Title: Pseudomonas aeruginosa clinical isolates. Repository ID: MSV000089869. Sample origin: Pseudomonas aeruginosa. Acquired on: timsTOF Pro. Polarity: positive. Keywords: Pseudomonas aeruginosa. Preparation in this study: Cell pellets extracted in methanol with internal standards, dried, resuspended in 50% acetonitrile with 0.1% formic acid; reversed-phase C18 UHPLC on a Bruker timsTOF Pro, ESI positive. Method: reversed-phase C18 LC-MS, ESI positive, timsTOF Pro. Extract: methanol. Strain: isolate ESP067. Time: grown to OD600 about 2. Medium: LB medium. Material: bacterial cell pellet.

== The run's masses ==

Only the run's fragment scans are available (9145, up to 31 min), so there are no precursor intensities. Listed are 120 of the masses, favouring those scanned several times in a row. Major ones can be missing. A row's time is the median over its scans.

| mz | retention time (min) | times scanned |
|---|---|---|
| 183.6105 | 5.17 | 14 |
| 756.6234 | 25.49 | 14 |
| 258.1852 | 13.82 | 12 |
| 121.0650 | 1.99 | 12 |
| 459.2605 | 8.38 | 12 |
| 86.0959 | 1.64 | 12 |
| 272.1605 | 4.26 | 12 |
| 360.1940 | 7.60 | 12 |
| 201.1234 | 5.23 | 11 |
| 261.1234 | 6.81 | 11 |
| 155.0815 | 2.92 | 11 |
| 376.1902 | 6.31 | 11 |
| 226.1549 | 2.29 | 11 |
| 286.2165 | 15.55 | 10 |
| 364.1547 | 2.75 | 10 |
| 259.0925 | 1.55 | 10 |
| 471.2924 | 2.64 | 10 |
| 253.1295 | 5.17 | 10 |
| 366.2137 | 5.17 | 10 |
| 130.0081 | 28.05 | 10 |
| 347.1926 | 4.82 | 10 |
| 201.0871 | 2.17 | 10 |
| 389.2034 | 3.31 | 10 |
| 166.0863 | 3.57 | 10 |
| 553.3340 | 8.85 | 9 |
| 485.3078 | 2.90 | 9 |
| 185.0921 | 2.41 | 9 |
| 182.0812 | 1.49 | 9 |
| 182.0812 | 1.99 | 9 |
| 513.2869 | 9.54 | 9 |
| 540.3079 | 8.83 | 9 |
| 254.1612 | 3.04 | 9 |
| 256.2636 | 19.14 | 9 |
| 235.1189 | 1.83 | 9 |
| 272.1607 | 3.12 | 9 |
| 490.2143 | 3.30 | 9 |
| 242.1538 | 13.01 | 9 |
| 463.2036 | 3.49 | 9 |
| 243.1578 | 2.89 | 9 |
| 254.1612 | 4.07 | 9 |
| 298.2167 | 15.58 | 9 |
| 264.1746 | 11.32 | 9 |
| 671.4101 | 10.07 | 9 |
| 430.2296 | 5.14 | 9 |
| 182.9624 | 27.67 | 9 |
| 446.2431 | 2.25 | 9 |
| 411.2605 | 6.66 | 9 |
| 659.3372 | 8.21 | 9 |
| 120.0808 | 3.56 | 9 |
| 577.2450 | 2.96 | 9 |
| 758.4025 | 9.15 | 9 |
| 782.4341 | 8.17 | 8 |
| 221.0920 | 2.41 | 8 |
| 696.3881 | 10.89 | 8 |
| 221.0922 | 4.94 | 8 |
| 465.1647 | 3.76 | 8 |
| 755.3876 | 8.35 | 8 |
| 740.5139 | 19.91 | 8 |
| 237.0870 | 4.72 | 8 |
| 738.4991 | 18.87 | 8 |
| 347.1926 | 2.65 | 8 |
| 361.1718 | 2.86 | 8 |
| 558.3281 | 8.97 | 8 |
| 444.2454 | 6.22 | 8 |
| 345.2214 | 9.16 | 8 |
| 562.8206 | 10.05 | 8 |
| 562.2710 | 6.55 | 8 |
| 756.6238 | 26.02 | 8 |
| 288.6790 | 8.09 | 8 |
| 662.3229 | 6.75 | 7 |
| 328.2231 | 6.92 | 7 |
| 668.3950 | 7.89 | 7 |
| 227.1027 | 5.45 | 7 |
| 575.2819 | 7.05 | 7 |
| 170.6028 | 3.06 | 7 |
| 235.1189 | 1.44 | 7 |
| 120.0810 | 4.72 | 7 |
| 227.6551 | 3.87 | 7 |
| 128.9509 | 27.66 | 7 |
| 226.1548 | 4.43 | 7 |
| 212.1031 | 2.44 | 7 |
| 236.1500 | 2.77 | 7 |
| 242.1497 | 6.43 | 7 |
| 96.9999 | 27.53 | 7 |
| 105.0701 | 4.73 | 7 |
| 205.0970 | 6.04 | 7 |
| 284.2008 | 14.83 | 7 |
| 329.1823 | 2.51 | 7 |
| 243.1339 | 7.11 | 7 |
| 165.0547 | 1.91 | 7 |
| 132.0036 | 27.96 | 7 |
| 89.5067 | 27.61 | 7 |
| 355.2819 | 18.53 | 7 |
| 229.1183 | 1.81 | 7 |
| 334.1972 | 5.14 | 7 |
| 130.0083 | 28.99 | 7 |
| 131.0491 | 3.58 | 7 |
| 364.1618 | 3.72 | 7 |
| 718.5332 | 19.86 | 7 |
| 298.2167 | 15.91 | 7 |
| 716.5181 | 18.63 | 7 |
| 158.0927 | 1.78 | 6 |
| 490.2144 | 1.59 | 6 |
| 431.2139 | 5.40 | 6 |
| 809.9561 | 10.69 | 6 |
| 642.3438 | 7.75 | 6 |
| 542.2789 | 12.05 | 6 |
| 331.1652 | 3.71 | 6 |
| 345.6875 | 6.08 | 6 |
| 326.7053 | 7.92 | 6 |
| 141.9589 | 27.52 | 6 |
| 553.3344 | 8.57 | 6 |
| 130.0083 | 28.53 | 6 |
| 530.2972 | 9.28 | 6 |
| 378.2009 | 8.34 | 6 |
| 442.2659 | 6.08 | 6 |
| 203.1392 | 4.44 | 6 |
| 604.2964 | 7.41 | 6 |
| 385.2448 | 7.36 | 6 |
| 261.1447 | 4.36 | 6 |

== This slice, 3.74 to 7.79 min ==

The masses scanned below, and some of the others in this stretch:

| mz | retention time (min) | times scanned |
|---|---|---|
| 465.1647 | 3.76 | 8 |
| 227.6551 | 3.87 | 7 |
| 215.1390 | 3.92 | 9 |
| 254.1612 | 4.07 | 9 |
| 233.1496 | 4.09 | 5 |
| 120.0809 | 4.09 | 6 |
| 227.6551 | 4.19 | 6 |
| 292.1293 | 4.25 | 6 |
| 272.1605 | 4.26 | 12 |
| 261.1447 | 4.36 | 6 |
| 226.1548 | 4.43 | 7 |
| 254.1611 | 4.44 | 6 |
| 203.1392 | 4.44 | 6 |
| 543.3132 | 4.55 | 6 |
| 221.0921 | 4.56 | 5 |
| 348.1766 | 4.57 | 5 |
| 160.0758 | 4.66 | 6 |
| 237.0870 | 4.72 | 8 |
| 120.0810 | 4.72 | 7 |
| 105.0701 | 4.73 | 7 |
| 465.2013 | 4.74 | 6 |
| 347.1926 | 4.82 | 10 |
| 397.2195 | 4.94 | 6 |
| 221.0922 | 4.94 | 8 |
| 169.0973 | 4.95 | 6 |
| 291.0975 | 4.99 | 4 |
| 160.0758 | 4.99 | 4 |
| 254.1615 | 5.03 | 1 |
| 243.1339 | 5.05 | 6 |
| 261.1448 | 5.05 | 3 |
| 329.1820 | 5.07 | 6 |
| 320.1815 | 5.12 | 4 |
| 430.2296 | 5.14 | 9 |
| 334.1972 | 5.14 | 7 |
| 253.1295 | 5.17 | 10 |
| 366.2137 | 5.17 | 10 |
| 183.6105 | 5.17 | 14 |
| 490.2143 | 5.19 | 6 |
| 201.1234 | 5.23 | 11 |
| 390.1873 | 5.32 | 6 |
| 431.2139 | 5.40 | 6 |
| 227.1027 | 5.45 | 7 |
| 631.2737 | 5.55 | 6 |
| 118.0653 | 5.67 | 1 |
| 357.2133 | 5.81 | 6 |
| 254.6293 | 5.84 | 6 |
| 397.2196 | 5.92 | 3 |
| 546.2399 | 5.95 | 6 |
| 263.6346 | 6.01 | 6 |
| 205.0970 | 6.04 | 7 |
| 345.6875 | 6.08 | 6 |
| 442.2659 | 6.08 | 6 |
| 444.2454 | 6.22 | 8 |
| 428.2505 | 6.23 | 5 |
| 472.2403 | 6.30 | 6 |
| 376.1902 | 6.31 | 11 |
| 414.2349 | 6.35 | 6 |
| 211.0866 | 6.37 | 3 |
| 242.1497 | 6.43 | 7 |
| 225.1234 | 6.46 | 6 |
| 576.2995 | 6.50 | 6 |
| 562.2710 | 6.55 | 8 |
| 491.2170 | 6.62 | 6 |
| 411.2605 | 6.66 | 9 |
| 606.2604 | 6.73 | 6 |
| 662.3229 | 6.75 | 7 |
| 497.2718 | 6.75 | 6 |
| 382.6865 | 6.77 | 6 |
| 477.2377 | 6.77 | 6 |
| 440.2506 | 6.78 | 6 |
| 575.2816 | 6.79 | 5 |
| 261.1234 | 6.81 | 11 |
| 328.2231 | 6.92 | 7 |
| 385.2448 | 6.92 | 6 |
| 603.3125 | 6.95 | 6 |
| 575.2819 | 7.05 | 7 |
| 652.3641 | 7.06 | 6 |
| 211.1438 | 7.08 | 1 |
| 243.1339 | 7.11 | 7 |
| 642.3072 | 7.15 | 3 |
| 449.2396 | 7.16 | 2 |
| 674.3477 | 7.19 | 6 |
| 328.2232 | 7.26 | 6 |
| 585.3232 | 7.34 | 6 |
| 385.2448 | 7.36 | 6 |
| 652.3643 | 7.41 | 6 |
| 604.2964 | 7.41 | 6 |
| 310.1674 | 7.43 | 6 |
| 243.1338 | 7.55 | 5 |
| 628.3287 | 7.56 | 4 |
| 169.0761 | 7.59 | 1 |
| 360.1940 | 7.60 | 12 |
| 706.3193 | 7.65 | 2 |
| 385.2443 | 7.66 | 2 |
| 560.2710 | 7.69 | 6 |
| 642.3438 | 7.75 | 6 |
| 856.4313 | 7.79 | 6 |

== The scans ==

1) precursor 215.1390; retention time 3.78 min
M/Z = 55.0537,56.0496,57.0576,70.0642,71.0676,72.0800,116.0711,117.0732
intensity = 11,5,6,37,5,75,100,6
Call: C10H18N2O3, seen as [M+H]+. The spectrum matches Valylproline, CC(C)C(N)C(=O)N1CCCC1C(=O)O (MSI level 2).
Peak assignments:
116.0711 = C5H10NO2+ (*N1CCCC1C(=O)O)
72.0800 = C4H10N+ valine immonium
70.0642 = C4H8N+ pyrrolinium (proline/pyrrolidine immonium)
55.0537 = C4H7+

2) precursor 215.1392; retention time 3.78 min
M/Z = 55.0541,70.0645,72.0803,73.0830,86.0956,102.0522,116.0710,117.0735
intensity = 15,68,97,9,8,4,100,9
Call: Level 2: Valylproline | C10H18N2O3 | [M+H]+ | CC(C)C(N)C(=O)N1CCCC1C(=O)O.
Peak assignments:
116.0710 = C5H10NO2+ (*N1CCCC1C(=O)O)
86.0956 = C5H12N+
72.0803 = C4H10N+ valine immonium
70.0645 = C4H8N+ pyrrolinium (proline/pyrrolidine immonium)
55.0541 = C4H7+

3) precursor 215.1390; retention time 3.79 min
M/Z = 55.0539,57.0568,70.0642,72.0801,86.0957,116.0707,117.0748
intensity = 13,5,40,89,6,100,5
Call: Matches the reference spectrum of Valylproline. Formula C10H18N2O3, ion [M+H]+, structure CC(C)C(N)C(=O)N1CCCC1C(=O)O.
Peak assignments:
116.0707 = C5H10NO2+ (*N1CCCC1C(=O)O)
86.0957 = C5H12N+
72.0801 = C4H10N+ valine immonium
55.0539 = C4H7+

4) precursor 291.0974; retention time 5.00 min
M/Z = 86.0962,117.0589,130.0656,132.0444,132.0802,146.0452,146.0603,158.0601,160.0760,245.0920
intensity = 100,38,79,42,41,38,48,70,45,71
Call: Tentative composition C14H15N2O5+. This scan alone may not settle the call.
Peak assignments:
245.0920 = C13H13N2O3+ loss of CH2O2
160.0760 = C10H10NO+
158.0601 = C10H8NO+
146.0603 = C9H8NO+
146.0452 = C5H8NO4+
132.0802 = C9H10N+
132.0444 = C8H6NO+
130.0656 = C9H8N+

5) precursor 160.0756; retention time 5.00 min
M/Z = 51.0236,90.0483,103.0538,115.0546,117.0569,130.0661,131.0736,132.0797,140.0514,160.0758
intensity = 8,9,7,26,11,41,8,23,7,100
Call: [M+H]+ of C10H9NO; best candidate, uncertain: quinolin-4-ylmethanol, OCc1ccnc2ccccc12. This scan alone may not settle the call.
Peak assignments:
160.0758 = precursor
131.0736 = C9H9N+•
130.0661 = C9H8N+ loss of CH2O
117.0569 = C8H7N+•
115.0546 = C9H7+ loss of CH3NO
103.0538 = C8H7+ loss of C2H3NO
51.0236 = C4H3+
Candidates for C10H9NO [M+H]+, with the chance of each:
quinolin-4-ylmethanol, OCc1ccnc2ccccc12, p=64%
not listed, p=36%

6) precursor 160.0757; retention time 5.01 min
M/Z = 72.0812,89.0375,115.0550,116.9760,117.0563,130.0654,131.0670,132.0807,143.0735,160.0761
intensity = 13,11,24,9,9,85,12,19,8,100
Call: C10H10NO+; most likely C10H9NO as [M+H]+. No structure assigned. This scan alone may not settle the call.
Peak assignments:
160.0761 = precursor
132.0807 = C9H10N+ loss of CO
130.0654 = C9H8N+ loss of CH2O
115.0550 = C9H7+ loss of CH3NO

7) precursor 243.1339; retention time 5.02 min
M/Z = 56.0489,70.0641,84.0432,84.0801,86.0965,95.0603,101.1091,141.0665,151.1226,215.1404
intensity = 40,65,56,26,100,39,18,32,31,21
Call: Tentative composition C11H19N2O4+. Likely class: Carboxylic acids and derivatives.
Peak assignments:
151.1226 = C9H15N2+ loss of C2H4O4
141.0665 = C6H9N2O2+
95.0603 = C5H7N2+
86.0965 = C5H12N+
84.0801 = C5H10N+
56.0489 = C3H6N+

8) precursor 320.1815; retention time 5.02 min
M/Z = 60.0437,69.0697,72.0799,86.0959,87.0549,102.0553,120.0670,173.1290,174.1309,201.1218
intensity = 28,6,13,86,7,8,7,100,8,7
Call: C13H26N3O6+; most likely C13H25N3O6 as [M+H]+. No structure assigned.
Peak assignments:
173.1290 = C8H17N2O2+
102.0553 = C4H8NO2+
87.0549 = C3H7N2O+
86.0959 = C5H12N+
72.0799 = C4H10N+
69.0697 = C5H9+
60.0437 = C2H6NO+

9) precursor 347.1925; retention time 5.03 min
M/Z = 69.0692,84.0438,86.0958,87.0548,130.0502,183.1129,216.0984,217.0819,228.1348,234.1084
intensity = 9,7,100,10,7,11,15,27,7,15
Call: Tentatively Ile-Asn-Thr, CCC(C)C(N)C(=O)NC(CC(N)=O)C(=O)NC(C(=O)O)C(C)O or a related isomer (C14H26N4O6, [M+H]+).
Peak assignments:
234.1084 = C8H16N3O5+
228.1348 = C10H18N3O3+
217.0819 = C8H13N2O5+
216.0984 = C8H14N3O4+
183.1129 = C9H15N2O2+
130.0502 = C5H8NO3+
87.0548 = C3H7N2O+
86.0958 = C5H12N+
84.0438 = C4H6NO+
69.0692 = C5H9+
Candidates for C14H26N4O6 [M+H]+, with the chance of each:
Ile-Asn-Thr, CCC(C)C(N)C(=O)NC(CC(N)=O)C(=O)NC(C(=O)O)C(C)O, p=42%
Leu-Asn-Thr, CC(C)CC(N)C(=O)NC(CC(N)=O)C(=O)NC(C(=O)O)C(C)O, p=7%
not listed, p=51%

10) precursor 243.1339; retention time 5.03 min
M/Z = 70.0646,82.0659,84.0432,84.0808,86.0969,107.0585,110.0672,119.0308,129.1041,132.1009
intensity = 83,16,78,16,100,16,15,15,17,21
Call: C11H19N2O4+; most likely C11H18N2O4 as [M+H]+. No structure assigned.
Peak assignments:
86.0969 = C5H12N+
84.0808 = C5H10N+
82.0659 = C5H8N+
70.0646 = C4H8N+
Candidates for C11H18N2O4 [M+H]+, with the chance of each:
Pyroglutamylleucine, CC(C)CC(NC(=O)C1CCC(=O)N1)C(=O)O, p=14%
not listed, p=86%

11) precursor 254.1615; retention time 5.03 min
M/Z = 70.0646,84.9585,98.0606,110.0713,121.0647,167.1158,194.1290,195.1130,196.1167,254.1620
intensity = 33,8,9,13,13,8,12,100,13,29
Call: C11H20N5O2+; most likely C11H19N5O2 as [M+H]+. No structure assigned. This scan alone may not settle the call.
Peak assignments:
254.1620 = precursor
195.1130 = C10H15N2O2+ loss of CH5N3
194.1290 = C10H16N3O+ loss of CH4N2O
121.0647 = C8H9O+
110.0713 = C5H8N3+
98.0606 = C5H8NO+
70.0646 = C4H8N+
Candidates for C11H19N5O2 [M+H]+, with the chance of each:
Verpacamide A, NC(N)=NCCCC1NC(=O)C2CCCN2C1=O, p=31%
not listed, p=69%

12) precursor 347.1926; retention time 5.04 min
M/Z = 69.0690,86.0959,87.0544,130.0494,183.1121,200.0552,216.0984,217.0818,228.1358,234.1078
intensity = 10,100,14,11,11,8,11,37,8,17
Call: Tentatively Ile-Asn-Thr, CCC(C)C(N)C(=O)NC(CC(N)=O)C(=O)NC(C(=O)O)C(C)O or a related isomer (C14H26N4O6, [M+H]+). Likely class: Polypeptides.
Peak assignments:
234.1078 = C8H16N3O5+
217.0818 = C8H13N2O5+
216.0984 = C8H14N3O4+
200.0552 = C8H10NO5+
183.1121 = C9H15N2O2+
130.0494 = C5H8NO3+
87.0544 = C3H7N2O+
86.0959 = C5H12N+
69.0690 = C5H9+
Candidates for C14H26N4O6 [M+H]+, with the chance of each:
Ile-Asn-Thr, CCC(C)C(N)C(=O)NC(CC(N)=O)C(=O)NC(C(=O)O)C(C)O, p=42%
Leu-Asn-Thr, CC(C)CC(N)C(=O)NC(CC(N)=O)C(=O)NC(C(=O)O)C(C)O, p=7%
not listed, p=51%

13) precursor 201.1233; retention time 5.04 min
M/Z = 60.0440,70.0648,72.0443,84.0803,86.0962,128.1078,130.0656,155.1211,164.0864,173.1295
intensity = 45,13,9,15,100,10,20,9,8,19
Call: C9H17N2O3+; most likely C9H16N2O3 as [M+H]+. No structure assigned.
Peak assignments:
173.1295 = C8H17N2O2+ loss of CO
130.0656 = C9H8N+
128.1078 = C7H14NO+ loss of C2H3NO2
86.0962 = C5H12N+
84.0803 = C5H10N+
72.0443 = C3H6NO+
70.0648 = C4H8N+
60.0440 = C2H6NO+
Candidates for C9H16N2O3 [M+H]+, with the chance of each:
CC(C)CC1N=C(O)C(CO)N=C1O, p=16%
not listed, p=84%

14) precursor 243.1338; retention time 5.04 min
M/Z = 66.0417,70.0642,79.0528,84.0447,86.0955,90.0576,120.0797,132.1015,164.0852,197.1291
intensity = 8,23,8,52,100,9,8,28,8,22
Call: C11H19N2O4+; most likely C11H18N2O4 as [M+H]+. No structure assigned.
Peak assignments:
197.1291 = C10H17N2O2+ loss of CH2O2
132.1015 = C6H14NO2+
84.0447 = C4H6NO+
70.0642 = C4H8N+
Candidates for C11H18N2O4 [M+H]+, with the chance of each:
Pyroglutamylleucine, CC(C)CC(NC(=O)C1CCC(=O)N1)C(=O)O, p=19%
PyroglutamylIsoleucine, CCC(C)C(NC(=O)C1CCC(=O)N1)C(=O)O, p=5%
not listed, p=76%

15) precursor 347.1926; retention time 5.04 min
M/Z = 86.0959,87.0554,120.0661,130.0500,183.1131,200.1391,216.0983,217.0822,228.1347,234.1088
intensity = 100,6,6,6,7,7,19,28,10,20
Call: Tentatively Ile-Asn-Thr, CCC(C)C(N)C(=O)NC(CC(N)=O)C(=O)NC(C(=O)O)C(C)O or a related isomer (C14H26N4O6, [M+H]+).
Peak assignments:
234.1088 = C8H16N3O5+
228.1347 = C10H18N3O3+
217.0822 = C8H13N2O5+
216.0983 = C8H14N3O4+
200.1391 = C9H18N3O2+
183.1131 = C9H15N2O2+
130.0500 = C5H8NO3+
120.0661 = C4H10NO3+
87.0554 = C3H7N2O+
86.0959 = C5H12N+
Candidates for C14H26N4O6 [M+H]+, with the chance of each:
Ile-Asn-Thr, CCC(C)C(N)C(=O)NC(CC(N)=O)C(=O)NC(C(=O)O)C(C)O, p=42%
Leu-Asn-Thr, CC(C)CC(N)C(=O)NC(CC(N)=O)C(=O)NC(C(=O)O)C(C)O, p=7%
not listed, p=51%

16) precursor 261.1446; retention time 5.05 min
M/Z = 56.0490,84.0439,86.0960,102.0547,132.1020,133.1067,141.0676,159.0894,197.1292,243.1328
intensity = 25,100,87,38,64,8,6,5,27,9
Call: Tentatively Glu-Leu, CC(C)CC(NC(=O)C(N)CCC(=O)O)C(=O)O or a related isomer (C11H20N2O5, [M+H]+).
Peak assignments:
197.1292 = C10H17N2O2+ loss of CH2O2 + H2O
132.1020 = C6H14NO2+
102.0547 = C4H8NO2+
86.0960 = C5H12N+
84.0439 = C4H6NO+
56.0490 = C3H6N+
Candidates for C11H20N2O5 [M+H]+, with the chance of each:
Glu-Leu, CC(C)CC(NC(=O)C(N)CCC(=O)O)C(=O)O, p=49%
glutamylisoleucine, CCC(C)C(NC(=O)C(N)CCC(=O)O)C(=O)O, p=4%
not listed, p=47%

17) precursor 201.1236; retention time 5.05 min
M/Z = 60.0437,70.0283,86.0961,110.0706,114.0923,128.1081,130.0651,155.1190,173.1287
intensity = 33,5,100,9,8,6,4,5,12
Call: C9H17N2O3+; most likely C9H16N2O3 as [M+H]+. No structure assigned.
Peak assignments:
173.1287 = C8H17N2O2+ loss of CO
130.0651 = C9H8N+
114.0923 = C6H12NO+ loss of C3H5NO2
86.0961 = C5H12N+
70.0283 = C3H4NO+
60.0437 = C2H6NO+

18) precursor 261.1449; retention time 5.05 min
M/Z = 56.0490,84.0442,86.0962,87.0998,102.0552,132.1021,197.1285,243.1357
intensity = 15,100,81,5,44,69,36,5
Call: Tentatively Glu-Leu, CC(C)CC(NC(=O)C(N)CCC(=O)O)C(=O)O or a related isomer (C11H20N2O5, [M+H]+). Likely class: Carboxylic acids and derivatives.
Peak assignments:
197.1285 = C10H17N2O2+ loss of CH2O2 + H2O
132.1021 = C6H14NO2+
102.0552 = C4H8NO2+
86.0962 = C5H12N+
84.0442 = C4H6NO+
56.0490 = C3H6N+
Candidates for C11H20N2O5 [M+H]+, with the chance of each:
Glu-Leu, CC(C)CC(NC(=O)C(N)CCC(=O)O)C(=O)O, p=49%
glutamylisoleucine, CCC(C)C(NC(=O)C(N)CCC(=O)O)C(=O)O, p=4%
not listed, p=47%

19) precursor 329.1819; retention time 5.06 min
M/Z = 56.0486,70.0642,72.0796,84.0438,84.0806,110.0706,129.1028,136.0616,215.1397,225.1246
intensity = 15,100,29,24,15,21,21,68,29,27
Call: Tentative composition C14H25N4O5+. This scan alone may not settle the call.
Peak assignments:
215.1397 = C10H19N2O3+
129.1028 = C6H13N2O+
110.0706 = C5H8N3+
84.0806 = C5H10N+
84.0438 = C4H6NO+
70.0642 = C4H8N+
56.0486 = C3H6N+
Candidates for C14H24N4O5 [M+H]+, with the chance of each:
Asn-Pro-Val, CC(C)C(NC(=O)C1CCCN1C(=O)C(N)CC(N)=O)C(=O)O, p=9%
CC(C)C(N)C(=O)N1CCCC1C(=O)NCC(=O)NCC(=O)O, p=7%
CC(C)C(N)C(=O)NCC(=O)N1CCCC1C(=O)NCC(=O)O, p=3%
not listed, p=81%

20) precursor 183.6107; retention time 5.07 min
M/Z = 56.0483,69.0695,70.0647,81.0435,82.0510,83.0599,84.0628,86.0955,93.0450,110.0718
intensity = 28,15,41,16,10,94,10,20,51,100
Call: Not annotated.

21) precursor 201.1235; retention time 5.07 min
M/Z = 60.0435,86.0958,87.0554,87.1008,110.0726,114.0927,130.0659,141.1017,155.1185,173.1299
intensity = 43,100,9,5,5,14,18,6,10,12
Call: C9H17N2O3+; most likely C9H16N2O3 as [M+H]+. No structure assigned.
Peak assignments:
155.1185 = C8H15N2O+ loss of CH2O2
141.1017 = C7H13N2O+ loss of C2H4O2
130.0659 = C9H8N+
87.0554 = C3H7N2O+
86.0958 = C5H12N+
60.0435 = C2H6NO+
Candidates for C9H16N2O3 [M+H]+, with the chance of each:
CC(C)CC1N=C(O)C(CO)N=C1O, p=16%
not listed, p=84%

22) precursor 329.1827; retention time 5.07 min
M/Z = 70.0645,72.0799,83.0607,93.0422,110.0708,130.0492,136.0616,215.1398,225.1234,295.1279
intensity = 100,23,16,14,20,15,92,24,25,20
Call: Tentative composition C14H25N4O5+. This scan alone may not settle the call.
Peak assignments:
225.1234 = C11H17N2O3+
215.1398 = C10H19N2O3+
130.0492 = C5H8NO3+
110.0708 = C5H8N3+
83.0607 = C4H7N2+
72.0799 = C4H10N+
70.0645 = C4H8N+
Candidates for C14H24N4O5 [M+H]+, with the chance of each:
Asn-Pro-Val, CC(C)C(NC(=O)C1CCCN1C(=O)C(N)CC(N)=O)C(=O)O, p=9%
CC(C)C(N)C(=O)N1CCCC1C(=O)NCC(=O)NCC(=O)O, p=7%
CC(C)C(N)C(=O)NCC(=O)N1CCCC1C(=O)NCC(=O)O, p=3%
not listed, p=81%

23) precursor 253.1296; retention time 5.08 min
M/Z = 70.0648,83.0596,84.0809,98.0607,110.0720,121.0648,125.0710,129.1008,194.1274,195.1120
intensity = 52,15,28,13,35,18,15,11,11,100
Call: Tentatively Histidylproline, NC(Cc1c[nH]cn1)C(=O)N1CCCC1C(=O)O or a related isomer (C11H16N4O3, [M+H]+). Likely class: Carboxylic acids and derivatives.
Peak assignments:
195.1120 = C10H15N2O2+ loss of CH2N2O
125.0710 = C6H9N2O+
121.0648 = C8H9O+
110.0720 = C5H8N3+
98.0607 = C5H8NO+
84.0809 = C5H10N+
83.0596 = C4H7N2+
70.0648 = C4H8N+
Candidates for C11H16N4O3 [M+H]+, with the chance of each:
Histidylproline, NC(Cc1c[nH]cn1)C(=O)N1CCCC1C(=O)O, p=47%
not listed, p=53%

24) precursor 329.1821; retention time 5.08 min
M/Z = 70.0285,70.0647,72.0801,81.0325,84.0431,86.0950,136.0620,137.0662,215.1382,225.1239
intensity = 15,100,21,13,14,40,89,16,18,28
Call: Tentative composition C14H25N4O5+. This scan alone may not settle the call.
Peak assignments:
225.1239 = C11H17N2O3+
215.1382 = C10H19N2O3+
81.0325 = C3H3N3+•
72.0801 = C4H10N+
70.0647 = C4H8N+
70.0285 = C3H4NO+
Candidates for C14H24N4O5 [M+H]+, with the chance of each:
Asn-Pro-Val, CC(C)C(NC(=O)C1CCCN1C(=O)C(N)CC(N)=O)C(=O)O, p=9%
CC(C)C(N)C(=O)N1CCCC1C(=O)NCC(=O)NCC(=O)O, p=7%
CC(C)C(N)C(=O)NCC(=O)N1CCCC1C(=O)NCC(=O)O, p=3%
not listed, p=81%

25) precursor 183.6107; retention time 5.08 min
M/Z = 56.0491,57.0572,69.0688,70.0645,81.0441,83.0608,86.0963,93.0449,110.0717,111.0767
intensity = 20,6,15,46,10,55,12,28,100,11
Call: Unassigned.

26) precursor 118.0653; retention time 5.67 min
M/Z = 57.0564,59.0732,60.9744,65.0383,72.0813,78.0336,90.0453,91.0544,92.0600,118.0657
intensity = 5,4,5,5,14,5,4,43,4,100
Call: Ion formula C8H8N+; adduct and structure open. This scan alone may not settle the call.
Peak assignments:
118.0657 = precursor
91.0544 = C7H7+ loss of HCN
78.0336 = C5H4N+ loss of C3H4
65.0383 = C5H5+ loss of C3H3N

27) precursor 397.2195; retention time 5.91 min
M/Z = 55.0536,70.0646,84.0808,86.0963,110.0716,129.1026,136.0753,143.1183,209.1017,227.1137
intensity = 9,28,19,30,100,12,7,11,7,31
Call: C17H29N6O5+; most likely C17H28N6O5 as [M+H]+. No structure assigned.
Peak assignments:
227.1137 = C9H15N4O3+
143.1183 = C7H15N2O+
136.0753 = C8H10NO+
129.1026 = C6H13N2O+
110.0716 = C5H8N3+
86.0963 = C5H12N+
84.0808 = C5H10N+
70.0646 = C4H8N+
55.0536 = C4H7+

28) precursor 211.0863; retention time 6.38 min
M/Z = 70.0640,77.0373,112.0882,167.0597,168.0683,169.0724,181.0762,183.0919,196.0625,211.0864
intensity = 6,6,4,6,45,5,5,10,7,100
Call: Tentatively Pyocyanin, C[n+]1c2ccccc2nc2c([O-])cccc21 or a related isomer (C13H10N2O, [M+H]+). Likely class: Diazanaphthalenes.
Peak assignments:
211.0864 = precursor
196.0625 = C12H8N2O+•
183.0919 = C12H11N2+ loss of CO
181.0762 = C12H9N2+ loss of CH2O
168.0683 = C11H8N2+•
167.0597 = C11H7N2+ loss of C2H4O
Candidates for C13H10N2O [M+H]+, with the chance of each:
Pyocyanin, C[n+]1c2ccccc2nc2c([O-])cccc21, p=32%
1-Methoxyphenazine, COc1cccc2nc3ccccc3nc12, p=12%
not listed, p=56%

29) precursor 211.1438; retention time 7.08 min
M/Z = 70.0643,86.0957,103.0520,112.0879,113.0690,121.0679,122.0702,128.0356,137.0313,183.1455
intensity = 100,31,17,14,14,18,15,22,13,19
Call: Tentatively Cyclo(proline-leucine), CC(C)CC1NC(=O)C2CCCN2C1=O or a related isomer (C11H18N2O2, [M+H]+).
Peak assignments:
86.0957 = C5H12N+
70.0643 = C4H8N+
Candidates for C11H18N2O2 [M+H]+, with the chance of each:
Cyclo(proline-leucine), CC(C)CC1NC(=O)C2CCCN2C1=O, p=43%
CCCCC1NC(=O)C2CCCN2C1=O, p=3%
not listed, p=54%

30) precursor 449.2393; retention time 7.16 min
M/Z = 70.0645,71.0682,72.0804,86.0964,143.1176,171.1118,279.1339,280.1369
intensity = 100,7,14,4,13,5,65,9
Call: C22H33N4O6+; most likely C22H32N4O6 as [M+H]+. No structure assigned.
Peak assignments:
279.1339 = C14H19N2O4+
143.1176 = C7H15N2O+
86.0964 = C5H12N+
72.0804 = C4H10N+
70.0645 = C4H8N+
Candidates for C22H32N4O6 [M+H]+, with the chance of each:
CCC(C)C(NC(=O)CN)C(=O)N1CCCC1C(=O)NC(Cc1ccc(O)cc1)C(=O)O (in silico), p=9%
CC(C)CC(NC(=O)CN)C(=O)N1CCCC1C(=O)NC(Cc1ccc(O)cc1)C(=O)O (in silico), p=3%
not listed, p=88%

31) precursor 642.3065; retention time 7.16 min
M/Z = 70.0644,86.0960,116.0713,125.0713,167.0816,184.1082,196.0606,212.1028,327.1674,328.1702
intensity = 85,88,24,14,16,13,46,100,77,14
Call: C27H44N7O11+; most likely C27H43N7O11 as [M+H]+. No structure assigned.
Peak assignments:
327.1674 = C14H23N4O5+
212.1028 = C9H14N3O3+
196.0606 = C9H10NO4+
184.1082 = C8H14N3O2+
167.0816 = C8H11N2O2+
125.0713 = C6H9N2O+
116.0713 = C5H10NO2+
86.0960 = C5H12N+
70.0644 = C4H8N+

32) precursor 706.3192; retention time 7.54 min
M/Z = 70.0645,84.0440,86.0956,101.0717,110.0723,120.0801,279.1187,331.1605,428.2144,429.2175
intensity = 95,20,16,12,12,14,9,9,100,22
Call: C32H48N7O9S+; most likely C32H47N7O9S as [M+H]+. No structure assigned.
Peak assignments:
428.2144 = C18H30N5O7+
331.1605 = C13H23N4O6+
279.1187 = C10H19N2O7+
120.0801 = C8H10N+
101.0717 = C4H9N2O+
86.0956 = C5H12N+
84.0440 = C4H6NO+
70.0645 = C4H8N+
Candidates for C32H47N7O9S [M+H]+, with the chance of each:
CSCCC(N)C(=O)NC(Cc1ccccc1)C(=O)N1CCCC1C(=O)N1CCCC1C(=O)NC(CCC(N)=O)C(=O)NC(CO)C(=O)O (in silico), p=22%
not listed, p=78%

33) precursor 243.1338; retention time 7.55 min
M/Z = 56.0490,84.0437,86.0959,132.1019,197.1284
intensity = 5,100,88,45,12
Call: Ion formula C11H19N2O4+; adduct and structure open.
Peak assignments:
197.1284 = C10H17N2O2+ loss of CH2O2
132.1019 = C6H14NO2+
86.0959 = C5H12N+
84.0437 = C4H6NO+
56.0490 = C3H6N+

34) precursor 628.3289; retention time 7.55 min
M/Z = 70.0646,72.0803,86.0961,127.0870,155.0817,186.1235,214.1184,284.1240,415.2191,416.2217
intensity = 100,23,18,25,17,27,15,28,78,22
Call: C27H46N7O10+; most likely C27H45N7O10 as [M+H]+. No structure assigned.
Peak assignments:
415.2191 = C18H31N4O7+
284.1240 = C12H18N3O5+
214.1184 = C9H16N3O3+
186.1235 = C8H16N3O2+
155.0817 = C7H11N2O2+
127.0870 = C6H11N2O+
86.0961 = C5H12N+
72.0803 = C4H10N+
70.0646 = C4H8N+

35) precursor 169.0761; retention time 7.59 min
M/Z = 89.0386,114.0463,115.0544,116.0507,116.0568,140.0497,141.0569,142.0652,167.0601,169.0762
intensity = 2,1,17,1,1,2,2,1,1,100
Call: Neutral formula C11H8N2 ([M+H]+); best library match Norharman, SMILES c12cnccc1c1ccccc1[nH]2.
Peak assignments:
169.0762 = precursor
142.0652 = C10H8N+ loss of HCN
141.0569 = C10H7N+•
140.0497 = C10H6N+ loss of CH3N
115.0544 = C9H7+ loss of C2H2N2
89.0386 = C7H5+ loss of C4H4N2

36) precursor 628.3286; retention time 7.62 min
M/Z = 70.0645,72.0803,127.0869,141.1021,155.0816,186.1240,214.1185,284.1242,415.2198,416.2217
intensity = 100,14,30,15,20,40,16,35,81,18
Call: C27H46N7O10+; most likely C27H45N7O10 as [M+H]+. No structure assigned. Likely class: Carboxylic acids and derivatives.
Peak assignments:
415.2198 = C18H31N4O7+
284.1242 = C12H18N3O5+
214.1185 = C9H16N3O3+
186.1240 = C8H16N3O2+
155.0816 = C7H11N2O2+
141.1021 = C7H13N2O+
127.0869 = C6H11N2O+
72.0803 = C4H10N+
70.0645 = C4H8N+

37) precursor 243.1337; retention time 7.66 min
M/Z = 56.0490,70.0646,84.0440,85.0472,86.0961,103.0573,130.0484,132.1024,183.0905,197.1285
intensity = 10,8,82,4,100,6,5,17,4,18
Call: Ion formula C11H19N2O4+; adduct and structure open. May be an in-source fragment.
Peak assignments:
197.1285 = C10H17N2O2+ loss of CH2O2
132.1024 = C6H14NO2+
86.0961 = C5H12N+
84.0440 = C4H6NO+
70.0646 = C4H8N+
56.0490 = C3H6N+

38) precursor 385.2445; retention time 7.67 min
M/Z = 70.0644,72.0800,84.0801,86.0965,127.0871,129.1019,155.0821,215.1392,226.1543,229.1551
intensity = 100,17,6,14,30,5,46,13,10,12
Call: C18H33N4O5+; most likely C18H32N4O5 as [M+H]+. No structure assigned.
Peak assignments:
229.1551 = C11H21N2O3+
226.1543 = C11H20N3O2+
215.1392 = C10H19N2O3+
155.0821 = C7H11N2O2+
129.1019 = C6H13N2O+
127.0871 = C6H11N2O+
86.0965 = C5H12N+
84.0801 = C5H10N+
72.0800 = C4H10N+
70.0644 = C4H8N+

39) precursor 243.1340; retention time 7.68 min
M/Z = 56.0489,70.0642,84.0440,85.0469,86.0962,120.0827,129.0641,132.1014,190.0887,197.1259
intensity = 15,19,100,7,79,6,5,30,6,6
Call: Ion formula C11H19N2O4+; adduct and structure open. Likely class: Carboxylic acids and derivatives. May be an in-source fragment.
Peak assignments:
132.1014 = C6H14NO2+
86.0962 = C5H12N+
84.0440 = C4H6NO+
70.0642 = C4H8N+
56.0489 = C3H6N+

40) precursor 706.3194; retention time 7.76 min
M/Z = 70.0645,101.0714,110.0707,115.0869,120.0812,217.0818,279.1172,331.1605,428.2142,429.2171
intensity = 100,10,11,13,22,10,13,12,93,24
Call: C32H48N7O9S+; most likely C32H47N7O9S as [M+H]+. No structure assigned.
Peak assignments:
428.2142 = C18H30N5O7+
217.0818 = C8H13N2O5+
120.0812 = C8H10N+
115.0869 = C5H11N2O+
110.0707 = C5H8N3+
101.0714 = C4H9N2O+
70.0645 = C4H8N+
Candidates for C32H47N7O9S [M+H]+, with the chance of each:
CSCCC(N)C(=O)NC(Cc1ccccc1)C(=O)N1CCCC1C(=O)N1CCCC1C(=O)NC(CCC(N)=O)C(=O)NC(CO)C(=O)O (in silico), p=22%
not listed, p=78%

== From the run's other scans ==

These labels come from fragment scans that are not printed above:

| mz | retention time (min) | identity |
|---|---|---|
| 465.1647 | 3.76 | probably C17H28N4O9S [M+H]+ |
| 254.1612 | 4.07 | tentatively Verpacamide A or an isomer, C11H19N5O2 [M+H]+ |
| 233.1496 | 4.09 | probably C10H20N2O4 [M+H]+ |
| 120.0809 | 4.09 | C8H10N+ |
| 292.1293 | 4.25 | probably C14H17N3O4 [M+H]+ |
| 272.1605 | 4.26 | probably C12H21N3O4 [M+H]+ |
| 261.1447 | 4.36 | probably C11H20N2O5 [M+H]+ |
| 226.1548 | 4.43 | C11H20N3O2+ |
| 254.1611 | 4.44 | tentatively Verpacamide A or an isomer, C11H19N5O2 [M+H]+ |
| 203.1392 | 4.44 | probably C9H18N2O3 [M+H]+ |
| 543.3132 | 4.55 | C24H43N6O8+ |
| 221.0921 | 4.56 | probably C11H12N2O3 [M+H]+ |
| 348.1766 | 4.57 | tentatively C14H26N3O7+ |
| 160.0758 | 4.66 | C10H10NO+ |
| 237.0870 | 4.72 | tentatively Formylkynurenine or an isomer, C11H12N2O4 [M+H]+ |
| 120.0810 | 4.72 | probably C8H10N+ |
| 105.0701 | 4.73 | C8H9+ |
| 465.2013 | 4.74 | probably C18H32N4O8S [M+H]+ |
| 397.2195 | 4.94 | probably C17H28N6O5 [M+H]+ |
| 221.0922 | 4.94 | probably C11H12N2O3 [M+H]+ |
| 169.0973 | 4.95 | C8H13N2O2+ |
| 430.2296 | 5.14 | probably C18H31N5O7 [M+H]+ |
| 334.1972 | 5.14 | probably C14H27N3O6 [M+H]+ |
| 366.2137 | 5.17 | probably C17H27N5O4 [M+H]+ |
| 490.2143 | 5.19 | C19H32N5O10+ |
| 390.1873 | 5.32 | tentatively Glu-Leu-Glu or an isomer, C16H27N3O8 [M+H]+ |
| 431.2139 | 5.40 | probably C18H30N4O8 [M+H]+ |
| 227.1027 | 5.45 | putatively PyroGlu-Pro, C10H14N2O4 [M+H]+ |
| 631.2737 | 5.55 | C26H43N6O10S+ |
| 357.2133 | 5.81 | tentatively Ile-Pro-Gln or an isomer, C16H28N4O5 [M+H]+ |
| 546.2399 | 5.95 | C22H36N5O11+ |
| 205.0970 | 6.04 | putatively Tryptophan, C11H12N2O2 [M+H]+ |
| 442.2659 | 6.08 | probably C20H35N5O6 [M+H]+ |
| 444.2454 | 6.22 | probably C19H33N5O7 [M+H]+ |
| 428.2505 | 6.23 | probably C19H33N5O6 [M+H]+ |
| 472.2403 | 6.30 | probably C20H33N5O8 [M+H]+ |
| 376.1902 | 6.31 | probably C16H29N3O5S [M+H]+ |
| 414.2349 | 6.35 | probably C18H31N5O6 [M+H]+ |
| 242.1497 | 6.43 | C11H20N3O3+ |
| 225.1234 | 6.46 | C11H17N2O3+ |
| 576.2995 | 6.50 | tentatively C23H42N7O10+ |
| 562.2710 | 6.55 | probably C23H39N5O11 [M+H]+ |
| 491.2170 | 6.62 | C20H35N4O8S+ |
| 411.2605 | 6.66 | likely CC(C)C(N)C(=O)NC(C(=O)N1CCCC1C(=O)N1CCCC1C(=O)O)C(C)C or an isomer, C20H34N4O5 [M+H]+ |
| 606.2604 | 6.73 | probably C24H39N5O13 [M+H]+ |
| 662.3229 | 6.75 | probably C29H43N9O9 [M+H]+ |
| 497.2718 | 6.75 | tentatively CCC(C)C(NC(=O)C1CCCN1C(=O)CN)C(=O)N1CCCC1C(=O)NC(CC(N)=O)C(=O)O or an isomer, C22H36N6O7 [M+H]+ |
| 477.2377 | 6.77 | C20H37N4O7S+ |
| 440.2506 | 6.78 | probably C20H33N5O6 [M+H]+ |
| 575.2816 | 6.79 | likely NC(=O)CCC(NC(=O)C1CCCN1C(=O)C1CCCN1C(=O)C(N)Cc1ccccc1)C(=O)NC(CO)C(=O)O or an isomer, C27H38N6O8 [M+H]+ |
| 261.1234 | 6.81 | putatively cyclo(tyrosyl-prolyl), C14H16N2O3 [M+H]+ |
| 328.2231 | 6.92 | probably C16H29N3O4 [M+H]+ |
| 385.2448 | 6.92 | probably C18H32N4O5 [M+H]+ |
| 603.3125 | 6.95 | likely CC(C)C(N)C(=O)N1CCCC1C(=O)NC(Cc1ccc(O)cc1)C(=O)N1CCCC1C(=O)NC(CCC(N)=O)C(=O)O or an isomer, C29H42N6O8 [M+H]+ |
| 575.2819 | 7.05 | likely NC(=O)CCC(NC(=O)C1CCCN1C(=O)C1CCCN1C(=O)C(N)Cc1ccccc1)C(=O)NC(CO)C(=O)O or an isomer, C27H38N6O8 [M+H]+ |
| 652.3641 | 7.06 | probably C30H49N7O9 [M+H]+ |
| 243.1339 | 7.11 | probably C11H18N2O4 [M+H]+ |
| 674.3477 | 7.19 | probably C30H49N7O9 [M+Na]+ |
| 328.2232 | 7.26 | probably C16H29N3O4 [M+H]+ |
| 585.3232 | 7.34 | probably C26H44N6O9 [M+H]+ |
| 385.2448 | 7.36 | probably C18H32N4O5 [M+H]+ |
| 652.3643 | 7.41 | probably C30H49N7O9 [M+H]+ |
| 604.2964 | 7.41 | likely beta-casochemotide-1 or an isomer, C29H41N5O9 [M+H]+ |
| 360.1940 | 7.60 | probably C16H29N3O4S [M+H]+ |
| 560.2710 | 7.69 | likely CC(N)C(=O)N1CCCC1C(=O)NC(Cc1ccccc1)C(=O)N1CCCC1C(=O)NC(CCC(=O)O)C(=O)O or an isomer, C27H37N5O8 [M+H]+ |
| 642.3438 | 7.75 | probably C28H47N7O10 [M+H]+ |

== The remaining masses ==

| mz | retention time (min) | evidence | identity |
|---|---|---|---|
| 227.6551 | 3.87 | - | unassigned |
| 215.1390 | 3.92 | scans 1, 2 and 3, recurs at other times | putatively Valylproline, C10H18N2O3 [M+H]+ (perhaps background, or a peak's tail) |
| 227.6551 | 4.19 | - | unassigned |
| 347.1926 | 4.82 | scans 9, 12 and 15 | tentatively Ile-Asn-Thr or an isomer, C14H26N4O6 [M+H]+ |
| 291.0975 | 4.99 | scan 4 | tentatively C14H15N2O5+ |
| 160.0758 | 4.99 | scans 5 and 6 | tentatively quinolin-4-ylmethanol, C10H9NO [M+H]+ |
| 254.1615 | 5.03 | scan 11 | probably C11H19N5O2 [M+H]+ |
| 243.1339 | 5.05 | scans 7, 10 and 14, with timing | probably [M+H-H2O]+ of the molecule that gives 261.1448 (tentatively Glu-Leu or an isomer) |
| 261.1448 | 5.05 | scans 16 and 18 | tentatively Glu-Leu or an isomer, C11H20N2O5 [M+H]+ |
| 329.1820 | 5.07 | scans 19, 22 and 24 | tentatively C14H25N4O5+ |
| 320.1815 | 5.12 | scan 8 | probably C13H25N3O6 [M+H]+ |
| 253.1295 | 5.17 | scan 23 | tentatively Histidylproline or an isomer, C11H16N4O3 [M+H]+ |
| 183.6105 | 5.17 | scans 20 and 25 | unassigned |
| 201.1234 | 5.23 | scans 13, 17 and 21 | probably C9H16N2O3 [M+H]+ |
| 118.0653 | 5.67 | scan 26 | probably C8H8N+ |
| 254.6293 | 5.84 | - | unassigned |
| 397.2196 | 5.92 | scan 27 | probably C17H28N6O5 [M+H]+ |
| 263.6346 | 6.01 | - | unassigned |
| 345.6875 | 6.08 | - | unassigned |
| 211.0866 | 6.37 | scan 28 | tentatively Pyocyanin or an isomer, C13H10N2O [M+H]+ |
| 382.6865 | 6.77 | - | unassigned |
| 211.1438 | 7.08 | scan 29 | tentatively Cyclo(proline-leucine) or an isomer, C11H18N2O2 [M+H]+ |
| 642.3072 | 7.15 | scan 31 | probably C27H43N7O11 [M+H]+ |
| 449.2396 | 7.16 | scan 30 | probably C22H32N4O6 [M+H]+ |
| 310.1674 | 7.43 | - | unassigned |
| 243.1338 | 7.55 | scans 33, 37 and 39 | C11H19N2O4+ |
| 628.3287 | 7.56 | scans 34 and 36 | probably C27H45N7O10 [M+H]+ |
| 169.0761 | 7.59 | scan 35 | putatively Norharman, C11H8N2 [M+H]+ |
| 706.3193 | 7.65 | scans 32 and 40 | probably C32H47N7O9S [M+H]+ |
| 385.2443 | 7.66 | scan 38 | probably C18H32N4O5 [M+H]+ |
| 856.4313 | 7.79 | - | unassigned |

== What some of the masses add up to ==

- At 5.05 min, 2 masses probably come from one molecule, tentatively Glu-Leu or an isomer (C11H20N2O5): 261.1448 [M+H]+ and 243.1339 [M+H-H2O]+.